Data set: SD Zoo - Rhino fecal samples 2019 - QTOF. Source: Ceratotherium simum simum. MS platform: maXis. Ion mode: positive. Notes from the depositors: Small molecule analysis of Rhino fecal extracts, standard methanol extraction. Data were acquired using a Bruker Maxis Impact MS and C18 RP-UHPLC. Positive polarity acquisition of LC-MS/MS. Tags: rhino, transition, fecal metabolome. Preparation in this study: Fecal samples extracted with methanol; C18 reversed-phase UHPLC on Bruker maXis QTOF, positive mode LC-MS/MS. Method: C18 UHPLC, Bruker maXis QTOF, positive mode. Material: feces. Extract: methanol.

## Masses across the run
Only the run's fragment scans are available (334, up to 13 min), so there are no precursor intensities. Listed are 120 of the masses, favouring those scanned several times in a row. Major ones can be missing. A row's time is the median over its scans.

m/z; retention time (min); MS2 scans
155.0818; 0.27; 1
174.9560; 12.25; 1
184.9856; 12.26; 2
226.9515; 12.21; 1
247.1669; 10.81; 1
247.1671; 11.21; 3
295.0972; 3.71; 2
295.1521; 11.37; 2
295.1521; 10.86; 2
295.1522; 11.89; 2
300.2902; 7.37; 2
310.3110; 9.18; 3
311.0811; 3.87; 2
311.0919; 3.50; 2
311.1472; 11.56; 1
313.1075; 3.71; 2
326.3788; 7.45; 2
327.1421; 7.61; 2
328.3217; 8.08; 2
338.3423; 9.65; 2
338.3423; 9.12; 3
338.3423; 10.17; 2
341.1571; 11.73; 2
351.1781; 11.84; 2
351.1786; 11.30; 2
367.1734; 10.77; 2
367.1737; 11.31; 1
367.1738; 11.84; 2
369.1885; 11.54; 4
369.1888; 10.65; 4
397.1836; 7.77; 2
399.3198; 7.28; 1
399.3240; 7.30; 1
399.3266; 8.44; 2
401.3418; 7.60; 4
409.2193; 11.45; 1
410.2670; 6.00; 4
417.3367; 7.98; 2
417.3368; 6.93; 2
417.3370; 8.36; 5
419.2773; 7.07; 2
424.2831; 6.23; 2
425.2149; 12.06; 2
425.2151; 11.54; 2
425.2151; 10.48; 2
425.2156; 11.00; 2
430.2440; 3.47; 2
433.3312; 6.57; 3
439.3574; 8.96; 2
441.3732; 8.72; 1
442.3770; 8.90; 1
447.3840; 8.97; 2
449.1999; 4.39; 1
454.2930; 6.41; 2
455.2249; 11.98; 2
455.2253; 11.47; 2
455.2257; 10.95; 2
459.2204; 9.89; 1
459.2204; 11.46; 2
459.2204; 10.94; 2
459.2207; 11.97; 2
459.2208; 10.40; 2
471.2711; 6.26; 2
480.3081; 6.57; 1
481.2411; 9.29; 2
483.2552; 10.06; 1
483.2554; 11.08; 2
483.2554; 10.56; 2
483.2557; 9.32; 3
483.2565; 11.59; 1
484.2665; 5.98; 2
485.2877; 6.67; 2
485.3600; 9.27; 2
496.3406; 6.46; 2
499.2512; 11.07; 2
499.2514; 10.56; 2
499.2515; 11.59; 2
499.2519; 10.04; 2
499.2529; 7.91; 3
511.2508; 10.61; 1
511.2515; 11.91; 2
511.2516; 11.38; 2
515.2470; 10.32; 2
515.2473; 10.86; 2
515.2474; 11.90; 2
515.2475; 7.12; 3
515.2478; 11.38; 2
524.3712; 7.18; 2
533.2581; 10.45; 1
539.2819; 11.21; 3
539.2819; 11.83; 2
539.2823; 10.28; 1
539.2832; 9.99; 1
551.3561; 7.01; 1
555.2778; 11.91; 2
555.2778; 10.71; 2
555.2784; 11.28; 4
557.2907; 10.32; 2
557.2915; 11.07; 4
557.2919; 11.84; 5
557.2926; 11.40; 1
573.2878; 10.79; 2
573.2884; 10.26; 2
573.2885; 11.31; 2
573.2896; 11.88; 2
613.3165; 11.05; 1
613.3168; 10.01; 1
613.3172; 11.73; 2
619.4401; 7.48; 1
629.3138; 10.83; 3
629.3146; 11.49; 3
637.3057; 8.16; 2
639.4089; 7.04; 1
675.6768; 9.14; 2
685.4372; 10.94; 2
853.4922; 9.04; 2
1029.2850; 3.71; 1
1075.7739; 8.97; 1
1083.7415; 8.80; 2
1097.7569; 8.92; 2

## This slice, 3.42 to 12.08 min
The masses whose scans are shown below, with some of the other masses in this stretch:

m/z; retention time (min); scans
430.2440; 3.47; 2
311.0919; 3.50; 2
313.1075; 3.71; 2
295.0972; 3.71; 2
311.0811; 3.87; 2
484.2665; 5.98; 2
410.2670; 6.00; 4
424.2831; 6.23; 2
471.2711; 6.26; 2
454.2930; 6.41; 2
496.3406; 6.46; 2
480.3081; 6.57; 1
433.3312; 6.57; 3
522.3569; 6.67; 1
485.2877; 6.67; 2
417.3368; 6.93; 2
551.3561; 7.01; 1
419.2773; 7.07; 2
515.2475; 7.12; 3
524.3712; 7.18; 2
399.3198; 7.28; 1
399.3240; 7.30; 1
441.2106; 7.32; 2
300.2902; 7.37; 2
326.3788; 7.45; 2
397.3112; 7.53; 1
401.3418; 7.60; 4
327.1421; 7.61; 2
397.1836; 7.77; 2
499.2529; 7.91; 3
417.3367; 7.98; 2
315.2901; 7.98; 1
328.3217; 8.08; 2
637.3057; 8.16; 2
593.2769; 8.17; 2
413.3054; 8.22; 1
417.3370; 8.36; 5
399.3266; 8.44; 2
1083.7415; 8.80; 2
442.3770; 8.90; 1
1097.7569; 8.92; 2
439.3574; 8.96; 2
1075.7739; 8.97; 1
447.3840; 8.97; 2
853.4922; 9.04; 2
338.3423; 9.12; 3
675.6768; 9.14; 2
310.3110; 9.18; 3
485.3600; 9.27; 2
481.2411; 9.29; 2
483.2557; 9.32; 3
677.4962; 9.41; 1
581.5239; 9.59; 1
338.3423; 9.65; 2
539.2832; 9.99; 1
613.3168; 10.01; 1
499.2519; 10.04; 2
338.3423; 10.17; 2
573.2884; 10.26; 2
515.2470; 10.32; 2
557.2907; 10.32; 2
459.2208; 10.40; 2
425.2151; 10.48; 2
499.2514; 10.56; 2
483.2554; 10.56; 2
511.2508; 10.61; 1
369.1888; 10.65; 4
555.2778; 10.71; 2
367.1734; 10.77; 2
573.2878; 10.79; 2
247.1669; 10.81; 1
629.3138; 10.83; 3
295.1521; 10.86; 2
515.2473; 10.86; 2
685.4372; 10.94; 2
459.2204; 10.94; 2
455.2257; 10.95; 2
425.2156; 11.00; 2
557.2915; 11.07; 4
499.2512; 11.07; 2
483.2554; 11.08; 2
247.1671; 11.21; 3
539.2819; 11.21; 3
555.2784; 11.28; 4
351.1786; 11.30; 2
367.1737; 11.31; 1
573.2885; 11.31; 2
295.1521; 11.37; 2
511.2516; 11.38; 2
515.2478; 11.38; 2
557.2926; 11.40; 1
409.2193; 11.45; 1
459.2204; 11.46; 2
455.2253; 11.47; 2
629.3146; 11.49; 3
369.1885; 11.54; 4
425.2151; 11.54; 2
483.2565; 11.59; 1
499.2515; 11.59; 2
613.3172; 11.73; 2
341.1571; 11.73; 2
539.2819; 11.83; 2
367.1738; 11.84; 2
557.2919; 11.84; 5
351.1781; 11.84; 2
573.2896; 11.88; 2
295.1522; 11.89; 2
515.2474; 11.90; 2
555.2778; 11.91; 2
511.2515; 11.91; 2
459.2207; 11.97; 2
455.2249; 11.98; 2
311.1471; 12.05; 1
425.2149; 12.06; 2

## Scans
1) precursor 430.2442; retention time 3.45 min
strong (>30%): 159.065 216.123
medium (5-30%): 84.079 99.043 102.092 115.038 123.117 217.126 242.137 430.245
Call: [M+H]+ of C21H35NO8, probably COC(=O)CCC(=O)OCCN1C(C)(C)CC(OC(=O)CCC(=O)OC)CC1(C)C. Class: Carboxylic acids and derivatives.
Chance of each structure for C21H35NO8 [M+H]+: COC(=O)CCC(=O)OCCN1C(C)(C)CC(OC(=O)CCC(=O)OC)CC1(C)C (78%) | other (22%)
Fragment ions: 99.043 = C5H7O2+ | 102.092 = C5H12NO+ | 115.038 = C5H7O3+ | 123.117 = C9H15+ | 159.065 = C7H11O4+ | 216.123 = C10H18NO4+ | 242.137 = C12H20NO4+ | 430.245 = C21H36NO8+ precursor

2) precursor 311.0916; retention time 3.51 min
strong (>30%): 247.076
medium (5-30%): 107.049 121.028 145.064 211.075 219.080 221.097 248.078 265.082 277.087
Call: Ion C18H15O5+, likely [M+H]+ of C18H14O5; structure open.
Fragment ions: 107.049 = C7H7O+ | 121.028 = C7H5O2+ | 145.064 = C10H9O+ | 211.075 = C14H11O2+ | 219.080 = C16H11O+ (C2H4O4 lost) | 221.097 = C16H13O+ (C2H2O4 lost) | 247.076 = C17H11O2+ (CH2O2 + H2O lost)

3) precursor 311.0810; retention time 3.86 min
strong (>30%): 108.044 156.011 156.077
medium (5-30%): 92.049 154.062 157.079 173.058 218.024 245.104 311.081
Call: [M+H]+ of C12H14N4O4S, probably Sulfadimethoxine, COc1cc(NS(=O)(=O)c2ccc(N)cc2)nc(OC)n1.
Chance of each structure for C12H14N4O4S [M+H]+: Sulfadimethoxine, COc1cc(NS(=O)(=O)c2ccc(N)cc2)nc(OC)n1 (79%) | sulphamoprine, COc1cc(OC)nc(NS(=O)(=O)c2ccc(N)cc2)n1 (9%) | Sulfadoxine, COc1ncnc(NS(=O)(=O)c2ccc(N)cc2)c1OC (5%) | other (7%)
Fragment ions: 92.049 = C6H6N+ | 108.044 = C6H6NO+ | 154.062 = C6H8N3O2+ | 156.011 = C6H6NO2S+ | 156.077 = C6H10N3O2+ | 218.024 = C6H8N3O4S+ (C6H7N lost) | 245.104 = C12H13N4O2+ (H2O2S lost) | 311.081 = C12H15N4O4S+ precursor

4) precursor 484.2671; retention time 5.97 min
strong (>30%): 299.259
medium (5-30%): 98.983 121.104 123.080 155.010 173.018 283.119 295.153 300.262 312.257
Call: Composition C21H43NO9P+; not identified further. Class: Glycerophospholipids.
Fragment ions: 123.080 = C8H11O+ | 155.010 = C3H8O5P+ | 299.259 = C18H35O3+

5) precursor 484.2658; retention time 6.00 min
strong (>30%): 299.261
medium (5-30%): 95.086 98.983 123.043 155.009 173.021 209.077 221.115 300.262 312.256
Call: Best ion formula, uncertain: C21H43NO9P+. This scan alone may not settle the call.

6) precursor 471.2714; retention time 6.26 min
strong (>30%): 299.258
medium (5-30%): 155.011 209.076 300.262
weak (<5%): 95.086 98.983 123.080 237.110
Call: [M+H]+ of LPG 15:0, C21H43O9P.
Fragment ions: 98.983 = H4O4P+ | 155.011 = C3H8O5P+ | 299.258 = C18H35O3+

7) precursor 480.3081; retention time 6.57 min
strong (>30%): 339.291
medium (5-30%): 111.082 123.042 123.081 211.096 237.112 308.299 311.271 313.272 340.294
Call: Level 3: LPE 18:1 | C23H46NO7P | [M+H]+.
Fragment ions: 111.082 = C7H11O+ | 123.081 = C8H11O+ | 211.096 = C11H15O4+ | 313.272 = C19H37O3+ | 339.291 = C21H39O3+

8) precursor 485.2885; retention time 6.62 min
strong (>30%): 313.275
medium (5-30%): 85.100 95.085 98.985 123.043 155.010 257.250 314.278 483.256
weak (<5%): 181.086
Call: Level 3: C22H45O9P | [M+H]+ | LPG 16:0 or isomer.
Fragment ions: 155.010 = C3H8O5P+ | 313.275 = C19H37O3+

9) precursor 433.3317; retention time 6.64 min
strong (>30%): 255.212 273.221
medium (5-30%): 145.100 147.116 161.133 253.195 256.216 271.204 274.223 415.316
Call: Ion C27H45O4+, likely [M+H]+ of C27H44O4; structure open.
Fragment ions: 145.100 = C11H13+ | 147.116 = C11H15+ | 161.133 = C12H17+ | 255.212 = C19H27+ | 271.204 = C19H27O+ | 273.221 = C19H29O+

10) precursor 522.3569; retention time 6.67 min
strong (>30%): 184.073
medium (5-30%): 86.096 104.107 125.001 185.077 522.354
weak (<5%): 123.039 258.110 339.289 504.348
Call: [M+H]+ of LPC 18:1, C26H52NO7P (rule-based lipid annotation). The chain is known only by its carbons and double bonds.
Fragment ions: 86.096 = C5H12N+ | 104.107 = C5H14NO+ | 184.073 = C5H15NO4P+ | 522.354 = C26H53NO7P+ precursor

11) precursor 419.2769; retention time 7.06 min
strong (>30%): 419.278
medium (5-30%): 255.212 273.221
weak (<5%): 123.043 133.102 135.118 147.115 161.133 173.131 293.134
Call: Neutral losses: C6H10O4 to 273.221. Low-mass fragments fit 161.133 C12H17+, 133.102 C10H13+.

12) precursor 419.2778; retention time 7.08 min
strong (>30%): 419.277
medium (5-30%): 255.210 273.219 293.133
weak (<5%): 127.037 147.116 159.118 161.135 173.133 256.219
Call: Best ion formula, uncertain: C25H39O5+.
Fragment ions: 147.116 = C11H15+ | 159.118 = C12H15+ | 173.133 = C13H17+ | 255.210 = C19H27+ | 273.219 = C19H29O+ | 419.277 = C25H39O5+ precursor

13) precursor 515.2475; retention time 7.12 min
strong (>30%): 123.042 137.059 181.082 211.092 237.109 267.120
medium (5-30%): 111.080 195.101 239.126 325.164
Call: Ion C23H40NaO11+, likely [M+Na]+ of C23H40O11; structure open. This scan alone may not settle the call.
Fragment ions: 111.080 = C7H11O+

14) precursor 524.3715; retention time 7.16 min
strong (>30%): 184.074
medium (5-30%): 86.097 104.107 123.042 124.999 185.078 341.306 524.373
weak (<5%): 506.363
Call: Level 3: LPC 18:0 | C26H54NO7P | [M+H]+.
Fragment ions: 86.097 = C5H12N+ | 104.107 = C5H14NO+ | 124.999 = C2H6O4P+ | 184.074 = C5H15NO4P+ | 341.306 = C21H41O3+ | 524.373 = C26H55NO7P+ precursor

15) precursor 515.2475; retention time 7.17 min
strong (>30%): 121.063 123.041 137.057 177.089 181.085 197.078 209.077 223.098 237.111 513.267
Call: Best ion formula, uncertain: C23H40NaO11+. This scan alone may not settle the call.
Fragment ions: 223.098 = C12H15O4+

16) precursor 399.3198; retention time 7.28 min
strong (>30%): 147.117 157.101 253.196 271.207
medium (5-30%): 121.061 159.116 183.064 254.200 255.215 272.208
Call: Low-mass fragments fit 147.117 C11H15+. Tentative formulas, best first: C22H43N2O4+, score 0.08.

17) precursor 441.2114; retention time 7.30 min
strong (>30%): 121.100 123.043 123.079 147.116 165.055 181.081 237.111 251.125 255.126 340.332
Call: Best ion formula, uncertain: C22H33O9+. This scan alone may not settle the call.

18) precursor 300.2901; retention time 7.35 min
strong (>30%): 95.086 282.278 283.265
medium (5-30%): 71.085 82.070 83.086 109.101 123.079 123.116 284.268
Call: Likely Palmitoylethanolamide, CCCCCCCCCCCCCCCC(=O)NCCO or a close isomer (C18H37NO2, [M+H]+). Class: Organonitrogen compounds.
Fragment ions: 71.085 = C5H11+ | 83.086 = C6H11+ | 95.086 = C7H11+ | 109.101 = C8H13+ | 123.079 = C8H11O+ | 123.116 = C9H15+ | 282.278 = C18H36NO+ (H2O lost) | 283.265 = C18H35O2+ (NH3 lost)

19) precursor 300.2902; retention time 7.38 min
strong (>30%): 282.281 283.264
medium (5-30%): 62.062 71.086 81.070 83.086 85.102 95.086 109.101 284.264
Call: [M+H]+ of C18H37NO2. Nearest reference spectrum Palmitoylethanolamide, CCCCCCCCCCCCCCCC(=O)NCCO; the fit is partial, so an isomer is as likely. In shorthand, NAE 16:0. The spectrum does not place double bonds or branches.
Fragment ions: 71.086 = C5H11+ | 85.102 = C6H13+ | 282.281 = C18H36NO+ (H2O lost) | 283.264 = C18H35O2+ (NH3 lost)

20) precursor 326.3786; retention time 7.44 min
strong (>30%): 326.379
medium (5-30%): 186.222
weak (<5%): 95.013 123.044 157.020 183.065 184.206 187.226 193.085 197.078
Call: Didecyl-dimethylammonium, CCCCCCCCCC[N+](C)(C)CCCCCCCCCC or a close isomer (C22H48N, [M]+). Class: Organonitrogen compounds. This scan alone may not settle the call.
Chance of each structure for C22H48N [M]+: Didecyl-dimethylammonium, CCCCCCCCCC[N+](C)(C)CCCCCCCCCC (35%) | other (65%)
Fragment ions: 184.206 = C12H26N+ | 186.222 = C12H28N+ | 326.379 = C22H48N+ precursor

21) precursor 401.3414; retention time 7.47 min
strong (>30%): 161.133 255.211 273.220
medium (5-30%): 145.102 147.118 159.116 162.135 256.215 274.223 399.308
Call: Ion C27H45O2+, likely [M+H]+ of C27H44O2; structure open.
Chance of each structure: C=C(C)CCC1OC2CC3C4CCC5CC(O)CCC5(C)C4CCC3(C)C2C1C as [M+H]+ (28%) | CC(CO)CCC1OC2CC3C4CCC5CC(O)CCC5(C)C4CCC3(C)C2C1C as [M+H-H2O]+ (6%) | CC(CO)CCC1OC2CC3C4CC=C5CCCCC5(C)C4CCC3(C)C2C1C as [M+H]+ (5%) | Sapogenins, CC1CCC2(OC1)OC1CC3C4CCC5CCCCC5(C)C4CCC3(C)C1C2C as [M+H]+ (4%) | other (57%)
Fragment ions: 145.102 = C11H13+ | 147.118 = C11H15+ | 159.116 = C12H15+ | 161.133 = C12H17+ | 255.211 = C19H27+ | 273.220 = C19H29O+

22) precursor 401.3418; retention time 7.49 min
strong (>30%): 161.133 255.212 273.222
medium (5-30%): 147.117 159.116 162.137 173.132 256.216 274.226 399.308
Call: Ion C27H45O2+, likely [M+H]+ of C27H44O2; structure open.
Chance of each structure: C=C(C)CCC1OC2CC3C4CCC5CC(O)CCC5(C)C4CCC3(C)C2C1C as [M+H]+ (28%) | CC(CO)CCC1OC2CC3C4CCC5CC(O)CCC5(C)C4CCC3(C)C2C1C as [M+H-H2O]+ (6%) | CC(CO)CCC1OC2CC3C4CC=C5CCCCC5(C)C4CCC3(C)C2C1C as [M+H]+ (5%) | Sapogenins, CC1CCC2(OC1)OC1CC3C4CCC5CCCCC5(C)C4CCC3(C)C1C2C as [M+H]+ (4%) | other (57%)
Fragment ions: 147.117 = C11H15+ | 159.116 = C12H15+ | 161.133 = C12H17+ | 173.132 = C13H17+ | 255.212 = C19H27+ | 273.222 = C19H29O+

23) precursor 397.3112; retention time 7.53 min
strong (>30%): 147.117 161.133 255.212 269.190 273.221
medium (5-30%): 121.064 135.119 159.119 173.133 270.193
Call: Best ion formula, uncertain: C27H41O2+.
Fragment ions: 147.117 = C11H15+ | 161.133 = C12H17+ | 173.133 = C13H17+ | 255.212 = C19H27+ | 269.190 = C19H25O+ | 273.221 = C19H29O+

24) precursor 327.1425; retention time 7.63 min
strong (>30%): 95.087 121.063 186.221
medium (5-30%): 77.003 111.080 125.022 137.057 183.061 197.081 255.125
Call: Low-mass fragments fit 95.087 C7H11+.

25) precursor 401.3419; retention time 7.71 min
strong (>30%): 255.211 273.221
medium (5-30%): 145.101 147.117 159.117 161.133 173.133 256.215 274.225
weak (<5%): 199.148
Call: Ion C27H45O2+, likely [M+H]+ of C27H44O2; structure open.
Chance of each structure: C=C(C)CCC1OC2CC3C4CCC5CC(O)CCC5(C)C4CCC3(C)C2C1C as [M+H]+ (28%) | CC(CO)CCC1OC2CC3C4CCC5CC(O)CCC5(C)C4CCC3(C)C2C1C as [M+H-H2O]+ (6%) | CC(CO)CCC1OC2CC3C4CC=C5CCCCC5(C)C4CCC3(C)C2C1C as [M+H]+ (5%) | Sapogenins, CC1CCC2(OC1)OC1CC3C4CCC5CCCCC5(C)C4CCC3(C)C1C2C as [M+H]+ (4%) | other (57%)
Fragment ions: 145.101 = C11H13+ | 147.117 = C11H15+ | 159.117 = C12H15+ | 161.133 = C12H17+ | 173.133 = C13H17+ | 199.148 = C15H19+ | 255.211 = C19H27+ | 273.221 = C19H29O+

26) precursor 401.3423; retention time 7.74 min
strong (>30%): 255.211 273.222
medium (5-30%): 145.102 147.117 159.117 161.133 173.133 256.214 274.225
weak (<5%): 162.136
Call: Ion C27H45O2+, likely [M+H]+ of C27H44O2; structure open. Class: Steroids and steroid derivatives.
Chance of each structure: C=C(C)CCC1OC2CC3C4CCC5CC(O)CCC5(C)C4CCC3(C)C2C1C as [M+H]+ (28%) | CC(CO)CCC1OC2CC3C4CCC5CC(O)CCC5(C)C4CCC3(C)C2C1C as [M+H-H2O]+ (6%) | CC(CO)CCC1OC2CC3C4CC=C5CCCCC5(C)C4CCC3(C)C2C1C as [M+H]+ (5%) | Sapogenins, CC1CCC2(OC1)OC1CC3C4CCC5CCCCC5(C)C4CCC3(C)C1C2C as [M+H]+ (4%) | other (57%)
Fragment ions: 145.102 = C11H13+ | 147.117 = C11H15+ | 159.117 = C12H15+ | 161.133 = C12H17+ | 173.133 = C13H17+ | 255.211 = C19H27+ | 273.222 = C19H29O+

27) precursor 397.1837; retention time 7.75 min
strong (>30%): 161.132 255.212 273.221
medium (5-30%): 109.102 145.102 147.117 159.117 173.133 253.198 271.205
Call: Best ion formula, uncertain: C20H29O8+. This scan alone may not settle the call.
Chance of each structure for C20H28O8 [M+H]+: COC(=O)C=CC(=O)OC1OC2OC3(C)CCC4C(C)CCC(C1C)C24OO3 (29%) | other (71%)
Fragment ions: 109.102 = C8H13+ | 145.102 = C11H13+ | 147.117 = C11H15+ | 159.117 = C12H15+ | 161.132 = C12H17+ | 173.133 = C13H17+

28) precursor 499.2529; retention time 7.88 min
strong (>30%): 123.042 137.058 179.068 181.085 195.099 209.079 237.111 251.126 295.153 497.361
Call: Tentative formulas, best first: C23H40NaO10+, score 0.09.

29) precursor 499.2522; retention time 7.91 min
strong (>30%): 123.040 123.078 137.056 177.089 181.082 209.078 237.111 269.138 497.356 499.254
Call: Unknown.

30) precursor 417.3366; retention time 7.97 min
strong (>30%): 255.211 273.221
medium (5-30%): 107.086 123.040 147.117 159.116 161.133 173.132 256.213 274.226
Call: Tentative: Tigogenin (C27H44O3, [M+H]+), CC1CCC2(OC1)OC1CC3C4CCC5CC(O)CCC5(C)C4CCC3(C)C1C2C, or a close isomer.
Fragment ions: 147.117 = C11H15+ | 159.116 = C12H15+ | 161.133 = C12H17+ | 173.132 = C13H17+ | 255.211 = C19H27+ | 273.221 = C19H29O+

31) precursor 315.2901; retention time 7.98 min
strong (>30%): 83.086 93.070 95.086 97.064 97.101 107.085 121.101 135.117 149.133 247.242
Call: Ion C19H39O3+, likely [M+H]+ of C19H38O3; structure open.
Fragment ions: 83.086 = C6H11+ | 93.070 = C7H9+ | 95.086 = C7H11+ | 97.064 = C6H9O+ | 97.101 = C7H13+ | 107.085 = C8H11+ | 121.101 = C9H13+ | 135.117 = C10H15+ | 149.133 = C11H17+ | 247.242 = C18H31+

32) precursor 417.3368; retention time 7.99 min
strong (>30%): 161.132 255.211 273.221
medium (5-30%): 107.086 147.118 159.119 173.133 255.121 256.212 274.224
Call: Tentatively Tigogenin, CC1CCC2(OC1)OC1CC3C4CCC5CC(O)CCC5(C)C4CCC3(C)C1C2C (C27H44O3, [M+H]+).
Chance of each structure for C27H44O3 [M+H]+: Tigogenin, CC1CCC2(OC1)OC1CC3C4CCC5CC(O)CCC5(C)C4CCC3(C)C1C2C (54%) | CC1CCC2(OC1)OC1CC3C4CCC5CCC(O)CC5(C)C4CCC3(C)C1C2C (9%) | CC1=C(CCC(C)CO)OC2CC3C4CCC5CC(O)CCC5(C)C4CCC3(C)C12 (3%) | other (34%)
Fragment ions: 107.086 = C8H11+ | 147.118 = C11H15+ | 161.132 = C12H17+ | 173.133 = C13H17+ | 255.211 = C19H27+ | 273.221 = C19H29O+

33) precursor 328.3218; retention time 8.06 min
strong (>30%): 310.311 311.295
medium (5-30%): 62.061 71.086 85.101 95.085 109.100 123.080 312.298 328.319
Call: [M+H]+ of C20H41NO2; a weak lead is NAE 18:0, CCCCCCCCCCCCCCCCCC(=O)NCCO or something close to it.
Chance of each structure for C20H41NO2 [M+H]+: NAE 18:0, CCCCCCCCCCCCCCCCCC(=O)NCCO (36%) | other (64%)
Fragment ions: 62.061 = C2H8NO+ | 71.086 = C5H11+ | 85.101 = C6H13+ | 95.085 = C7H11+ | 109.100 = C8H13+ | 123.080 = C8H11O+ | 310.311 = C20H40NO+ (H2O lost) | 311.295 = C20H39O2+ (NH3 lost) | 328.319 = C20H42NO2+ precursor

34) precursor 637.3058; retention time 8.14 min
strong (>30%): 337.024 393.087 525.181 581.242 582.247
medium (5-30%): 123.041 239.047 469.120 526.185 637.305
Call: Best ion formula, uncertain: C33H51O8P2+.
Chance of each structure for C33H50O8P2 [M+H]+: CC(C)(C)c1ccc(OP2(=O)OCC3(CO2)COP(=O)(Oc2ccc(C(C)(C)C)cc2C(C)(C)C)OC3)c(C(C)(C)C)c1 (47%) | other (53%)
Fragment ions: 239.047 = C11H12O4P+ | 393.087 = C15H23O8P2+ | 469.120 = C21H27O8P2+ | 525.181 = C25H35O8P2+ | 581.242 = C29H43O8P2+ (C4H8 lost) | 637.305 = C33H51O8P2+ precursor

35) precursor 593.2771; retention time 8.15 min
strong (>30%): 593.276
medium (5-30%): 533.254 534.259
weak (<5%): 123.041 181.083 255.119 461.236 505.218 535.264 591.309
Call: Best ion formula, uncertain: C32H42NaO9+. This scan alone may not settle the call.
Fragment ions: 461.236 = C29H33O5+ | 505.218 = C28H34NaO7+ (C4H8O2 lost) | 593.276 = C32H42NaO9+ precursor

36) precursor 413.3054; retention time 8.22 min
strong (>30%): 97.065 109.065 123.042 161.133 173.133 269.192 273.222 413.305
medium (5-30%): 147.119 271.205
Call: Ion C27H41O3+, likely [M+H]+ of C27H40O3; structure open.
Chance of each structure for C27H40O3 [M+H]+: spirost-4-en-3-one, CC1CCC2(OC1)OC1CC3C4CCC5=CC(=O)CCC5(C)C4CCC3(C)C1C2C (36%) | CC(CCCC(C)C1C=CC2C3CCC4=CC(=O)CCC4(C)C3CCC12C)C(=O)O (4%) | other (60%)
Fragment ions: 97.065 = C6H9O+ | 109.065 = C7H9O+ | 161.133 = C12H17+ | 173.133 = C13H17+ | 269.192 = C19H25O+ | 271.205 = C19H27O+ | 273.222 = C19H29O+ | 413.305 = C27H41O3+ precursor

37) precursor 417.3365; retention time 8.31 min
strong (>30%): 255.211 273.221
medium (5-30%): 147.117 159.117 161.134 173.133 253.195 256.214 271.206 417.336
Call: [M+H]+ of C27H44O3. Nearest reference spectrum Tigogenin, CC1CCC2(OC1)OC1CC3C4CCC5CC(O)CCC5(C)C4CCC3(C)C1C2C; the fit is partial, so an isomer is as likely.
Fragment ions: 147.117 = C11H15+ | 159.117 = C12H15+ | 173.133 = C13H17+ | 255.211 = C19H27+ | 273.221 = C19H29O+ | 417.336 = C27H45O3+ precursor

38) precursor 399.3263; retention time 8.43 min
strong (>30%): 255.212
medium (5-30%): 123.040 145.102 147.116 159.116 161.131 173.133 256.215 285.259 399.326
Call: Composition C27H43O2+; not identified further.
Fragment ions: 145.102 = C11H13+ | 147.116 = C11H15+ | 159.116 = C12H15+ | 173.133 = C13H17+ | 255.212 = C19H27+ | 285.259 = C21H33+ | 399.326 = C27H43O2+ precursor

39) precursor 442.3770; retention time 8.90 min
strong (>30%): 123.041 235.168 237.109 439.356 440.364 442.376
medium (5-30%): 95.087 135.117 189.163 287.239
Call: Composition C30H49O2+; not identified further. What was isolated is the M+1 isotope of that ion.

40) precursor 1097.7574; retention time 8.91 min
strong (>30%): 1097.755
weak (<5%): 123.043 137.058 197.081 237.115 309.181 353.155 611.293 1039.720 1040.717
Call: Best ion formula, uncertain: C57H102N8NaO11+. Class: Peptidomimetics. Another ion of the same compound would help confirm this.
Fragment ions: 1040.717 = C56H99N5NaO11+ (CH3N3 lost) | 1097.755 = C57H102N8NaO11+ precursor

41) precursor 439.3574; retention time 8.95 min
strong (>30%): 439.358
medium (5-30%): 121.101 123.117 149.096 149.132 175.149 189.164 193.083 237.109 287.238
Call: Ion C30H47O2+, likely [M+H]+ of C30H46O2; structure open. Class: Prenol lipids.
Chance of each structure for C30H46O2 [M+H]+: CC1CCC2(C)CCC3(C)C(=CC(=O)C4C5(C)CCC(=O)C(C)(C)C5CCC43C)C2C1C (15%) | Olean-12-ene-3,11-dione, CC1(C)CCC2(C)CCC3(C)C(=CC(=O)C4C5(C)CCC(=O)C(C)(C)C5CCC43C)C2C1 (10%) | CC1(CO)CCC2(C)CCC3(C)C(=CC(=O)C4C5(C)CC=CC(C)(C)C5CCC43C)C2C1 (8%) | CC1CCC2(CO)CCC3(C)C(=CC(=O)C4C5(C)CC=CC(C)(C)C5CCC43C)C2C1C (in silico) (3%) | other (64%)
Fragment ions: 121.101 = C9H13+ | 123.117 = C9H15+ | 149.096 = C10H13O+ | 149.132 = C11H17+ | 175.149 = C13H19+ | 189.164 = C14H21+ | 287.238 = C20H31O+ | 439.358 = C30H47O2+ precursor

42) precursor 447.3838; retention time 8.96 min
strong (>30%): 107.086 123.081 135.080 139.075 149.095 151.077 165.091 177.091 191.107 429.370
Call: Composition C29H51O3+; not identified further.
Fragment ions: 107.086 = C8H11+ | 123.081 = C8H11O+ | 135.080 = C9H11O+ | 139.075 = C8H11O2+ | 149.095 = C10H13O+ | 151.077 = C9H11O2+ | 165.091 = C10H13O2+ | 191.107 = C12H15O2+ | 429.370 = C29H49O2+ (H2O lost)

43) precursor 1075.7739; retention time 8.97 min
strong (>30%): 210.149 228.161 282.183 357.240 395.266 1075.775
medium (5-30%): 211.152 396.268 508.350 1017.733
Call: Likely CCC(C)CC(C)CC(C)CC1NC(=O)C(C(C)C)N(C)C(=O)C(C(C)CC)OC(=O)C(C(C)(C)O)N(C)C(=O)C(CC(C)C)NC(=O)C(C(C)C)N(C)C(=O)C(C(C)CC)NC(=O)C2CCCN2C(=O)CN(C)C1=O or a close isomer (C57H102N8O11, [M+H]+). Class: Peptidomimetics.
Fragment ions: 210.149 = C12H20NO2+ | 228.161 = C12H22NO3+ | 1017.733 = C54H97N8O10+ (C3H6O lost) | 1075.775 = C57H103N8O11+ precursor

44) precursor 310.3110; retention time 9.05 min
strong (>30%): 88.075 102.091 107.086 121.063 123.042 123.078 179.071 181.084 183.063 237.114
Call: Best ion formula, uncertain: C20H40NO+. Some main peaks are unassigned, so the spectrum may be mixed.

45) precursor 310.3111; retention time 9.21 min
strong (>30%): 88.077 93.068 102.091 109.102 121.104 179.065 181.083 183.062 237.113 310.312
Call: Best ion formula, uncertain: C20H40NO+. This scan alone may not settle the call. Some main peaks are unassigned, so the spectrum may be mixed.

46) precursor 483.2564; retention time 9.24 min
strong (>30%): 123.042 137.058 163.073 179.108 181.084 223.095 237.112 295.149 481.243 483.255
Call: Best ion formula, uncertain: C23H40NaO9+. This scan alone may not settle the call.
Fragment ions: 163.073 = C8H12NaO2+ | 179.108 = C11H15O2+ | 223.095 = C10H16NaO4+ | 483.255 = C23H40NaO9+ precursor

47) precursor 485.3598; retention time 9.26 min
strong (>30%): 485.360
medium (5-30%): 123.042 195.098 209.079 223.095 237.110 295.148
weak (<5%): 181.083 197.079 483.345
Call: Composition C29H50NaO4+; not identified further. Another ion of the same compound would help confirm this.

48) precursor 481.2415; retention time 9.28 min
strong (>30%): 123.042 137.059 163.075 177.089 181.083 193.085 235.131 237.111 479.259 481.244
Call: Ion C23H38NaO9+, likely [M+Na]+ of C23H38O9; structure open. This scan alone may not settle the call.
Fragment ions: 163.075 = C10H11O2+ | 481.244 = C23H38NaO9+ precursor

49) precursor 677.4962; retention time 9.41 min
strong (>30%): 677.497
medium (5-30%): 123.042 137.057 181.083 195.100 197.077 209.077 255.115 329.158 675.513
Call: Tentative formulas, best first: C38H70NaO8+, score 0.22.

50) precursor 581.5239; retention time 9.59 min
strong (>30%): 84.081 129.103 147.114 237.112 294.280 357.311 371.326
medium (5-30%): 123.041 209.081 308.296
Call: Ion C35H69N2O4+, likely [M+H]+ of C35H68N2O4; structure open.
Chance of each structure for C35H68N2O4 [M+H]+: CCCCCCCCCCCCCCC(=O)NCCCCC(NC(=O)CCCCCCCCCCCCC)C(=O)O (in silico) (8%) | CCCCCCCCCCCCCCC(=O)NC(CCCCNC(=O)CCCCCCCCCCCCC)C(=O)O (in silico) (7%) | other (85%)
Fragment ions: 84.081 = C5H10N+ | 129.103 = C6H13N2O+ | 147.114 = C6H15N2O2+ | 294.280 = C19H36NO+ | 308.296 = C20H38NO+ | 357.311 = C20H41N2O3+ | 371.326 = C21H43N2O3+

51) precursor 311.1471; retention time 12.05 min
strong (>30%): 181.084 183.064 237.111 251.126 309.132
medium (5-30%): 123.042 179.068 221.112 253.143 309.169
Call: Best ion formula, uncertain: C14H24NaO6+. This spectrum alone may not be enough to confirm it.
Fragment ions: 251.126 = C12H20NaO4+ (C2H4O2 lost)

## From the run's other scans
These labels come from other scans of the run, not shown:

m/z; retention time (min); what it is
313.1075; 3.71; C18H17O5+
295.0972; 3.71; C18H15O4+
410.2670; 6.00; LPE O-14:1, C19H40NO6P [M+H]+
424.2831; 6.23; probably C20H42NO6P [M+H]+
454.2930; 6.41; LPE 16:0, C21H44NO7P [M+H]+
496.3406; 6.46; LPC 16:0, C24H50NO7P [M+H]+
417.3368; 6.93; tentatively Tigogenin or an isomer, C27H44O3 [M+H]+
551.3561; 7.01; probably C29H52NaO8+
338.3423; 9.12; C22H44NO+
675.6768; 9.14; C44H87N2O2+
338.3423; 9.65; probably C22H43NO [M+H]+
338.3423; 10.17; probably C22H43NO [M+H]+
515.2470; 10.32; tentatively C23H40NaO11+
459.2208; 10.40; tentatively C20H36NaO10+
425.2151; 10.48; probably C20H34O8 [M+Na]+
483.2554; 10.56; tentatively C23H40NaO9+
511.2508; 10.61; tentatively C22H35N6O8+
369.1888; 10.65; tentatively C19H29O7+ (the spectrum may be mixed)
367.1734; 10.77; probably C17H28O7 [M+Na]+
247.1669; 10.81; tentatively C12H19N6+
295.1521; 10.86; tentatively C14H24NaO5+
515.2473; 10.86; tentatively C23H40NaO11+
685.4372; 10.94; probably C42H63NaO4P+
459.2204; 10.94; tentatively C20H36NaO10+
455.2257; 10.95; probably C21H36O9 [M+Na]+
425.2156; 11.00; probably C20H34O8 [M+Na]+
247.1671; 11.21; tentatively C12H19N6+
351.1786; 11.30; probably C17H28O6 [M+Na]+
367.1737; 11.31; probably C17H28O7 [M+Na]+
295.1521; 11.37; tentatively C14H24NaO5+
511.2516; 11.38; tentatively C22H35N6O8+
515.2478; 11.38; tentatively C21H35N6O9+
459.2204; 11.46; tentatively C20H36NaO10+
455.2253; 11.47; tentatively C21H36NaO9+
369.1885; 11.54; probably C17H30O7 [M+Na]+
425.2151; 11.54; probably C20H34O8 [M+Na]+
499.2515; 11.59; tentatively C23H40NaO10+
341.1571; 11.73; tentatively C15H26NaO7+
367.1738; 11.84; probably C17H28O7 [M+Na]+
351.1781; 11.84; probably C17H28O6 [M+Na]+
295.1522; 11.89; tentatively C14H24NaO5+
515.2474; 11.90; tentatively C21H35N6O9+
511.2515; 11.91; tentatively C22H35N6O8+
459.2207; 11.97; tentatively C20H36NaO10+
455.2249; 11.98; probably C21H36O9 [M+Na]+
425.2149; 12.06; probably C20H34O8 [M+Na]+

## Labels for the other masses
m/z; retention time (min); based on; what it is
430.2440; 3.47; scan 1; likely COC(=O)CCC(=O)OCCN1C(C)(C)CC(OC(=O)CCC(=O)OC)CC1(C)C, C21H35NO8 [M+H]+, usually a lab contaminant
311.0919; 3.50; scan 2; probably C18H14O5 [M+H]+
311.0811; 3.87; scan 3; likely Sulfadimethoxine, C12H14N4O4S [M+H]+, often an added standard
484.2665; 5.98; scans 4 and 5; C21H43NO9P+
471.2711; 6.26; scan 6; LPG 15:0, C21H43O9P [M+H]+
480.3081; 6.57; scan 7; LPE 18:1, C23H46NO7P [M+H]+
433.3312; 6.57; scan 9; probably C27H44O4 [M+H]+
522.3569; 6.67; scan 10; LPC 18:1, C26H52NO7P [M+H]+
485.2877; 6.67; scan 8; tentatively LPG 16:0 or an isomer, C22H45O9P [M+H]+
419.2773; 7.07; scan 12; tentatively C25H39O5+
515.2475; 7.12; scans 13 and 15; probably C23H40O11 [M+Na]+
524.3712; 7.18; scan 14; LPC 18:0, C26H54NO7P [M+H]+
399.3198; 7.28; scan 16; no label
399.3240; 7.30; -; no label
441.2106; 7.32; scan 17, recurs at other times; tentatively C22H33O9+ (perhaps background, or a peak's tail)
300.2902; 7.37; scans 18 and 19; likely Palmitoylethanolamide or an isomer, C18H37NO2 [M+H]+
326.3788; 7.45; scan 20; likely Didecyl-dimethylammonium or an isomer, C22H48N [M]+, usually a lab contaminant
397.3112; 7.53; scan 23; tentatively C27H41O2+
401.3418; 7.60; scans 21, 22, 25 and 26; probably C27H44O2 [M+H]+
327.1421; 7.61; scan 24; no label
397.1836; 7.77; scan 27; tentatively C20H29O8+
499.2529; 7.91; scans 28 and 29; no label
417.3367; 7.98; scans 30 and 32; tentatively Tigogenin or an isomer, C27H44O3 [M+H]+
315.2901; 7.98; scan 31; probably C19H38O3 [M+H]+
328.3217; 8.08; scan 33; tentatively NAE 18:0 or an isomer, C20H41NO2 [M+H]+
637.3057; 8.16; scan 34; tentatively C33H51O8P2+
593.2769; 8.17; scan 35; tentatively C32H42NaO9+
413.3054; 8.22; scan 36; probably C27H40O3 [M+H]+
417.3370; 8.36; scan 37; tentatively Tigogenin or an isomer, C27H44O3 [M+H]+
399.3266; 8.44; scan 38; C27H43O2+
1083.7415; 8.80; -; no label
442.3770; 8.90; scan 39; perhaps an isotope peak of C30H49O2+
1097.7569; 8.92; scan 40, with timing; probably [M+Na]+ of the molecule that gives 1075.7739 (C57H102N8O11)
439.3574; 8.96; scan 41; probably C30H46O2 [M+H]+
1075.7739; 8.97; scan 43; likely CCC(C)CC(C)CC(C)CC1NC(=O)C(C(C)C)N(C)C(=O)C(C(C)CC)OC(=O)C(C(C)(C)O)N(C)C(=O)C(CC(C)C)NC(=O)C(C(C)C)N(C)C(=O)C(C(C)CC)NC(=O)C2CCCN2C(=O)CN(C)C1=O or an isomer, C57H102N8O11 [M+H]+
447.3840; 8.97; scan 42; C29H51O3+
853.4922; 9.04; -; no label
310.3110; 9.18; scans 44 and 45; tentatively C20H40NO+ (the spectrum may be mixed)
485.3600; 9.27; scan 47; probably C29H50NaO4+
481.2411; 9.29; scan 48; probably C23H38O9 [M+Na]+
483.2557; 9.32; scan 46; tentatively C23H40NaO9+
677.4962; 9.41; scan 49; no label
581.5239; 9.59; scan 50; probably C35H68N2O4 [M+H]+
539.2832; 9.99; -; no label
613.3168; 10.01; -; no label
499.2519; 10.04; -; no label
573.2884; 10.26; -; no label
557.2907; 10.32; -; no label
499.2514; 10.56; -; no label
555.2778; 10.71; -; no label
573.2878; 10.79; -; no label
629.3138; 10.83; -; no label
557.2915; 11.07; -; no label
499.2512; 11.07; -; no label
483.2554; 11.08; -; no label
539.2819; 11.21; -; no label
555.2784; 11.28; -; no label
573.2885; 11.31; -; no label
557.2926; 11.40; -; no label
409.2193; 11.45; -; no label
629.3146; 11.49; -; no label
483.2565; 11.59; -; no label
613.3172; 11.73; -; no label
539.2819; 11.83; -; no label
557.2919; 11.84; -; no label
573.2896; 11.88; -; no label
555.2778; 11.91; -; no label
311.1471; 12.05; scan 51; tentatively C14H24NaO6+

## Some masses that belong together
- At 8.97 min, 2 masses probably come from one molecule, likely CCC(C)CC(C)CC(C)CC1NC(=O)C(C(C)C)N(C)C(=O)C(C(C)CC)OC(=O)C(C(C)(C)O)N(C)C(=O)C(CC(C)C)NC(=O)C(C(C)C)N(C)C(=O)C(C(C)CC)NC(=O)C2CCCN2C(=O)CN(C)C1=O or an isomer (C57H102N8O11): 1075.7739 [M+H]+ and 1097.7569 [M+Na]+.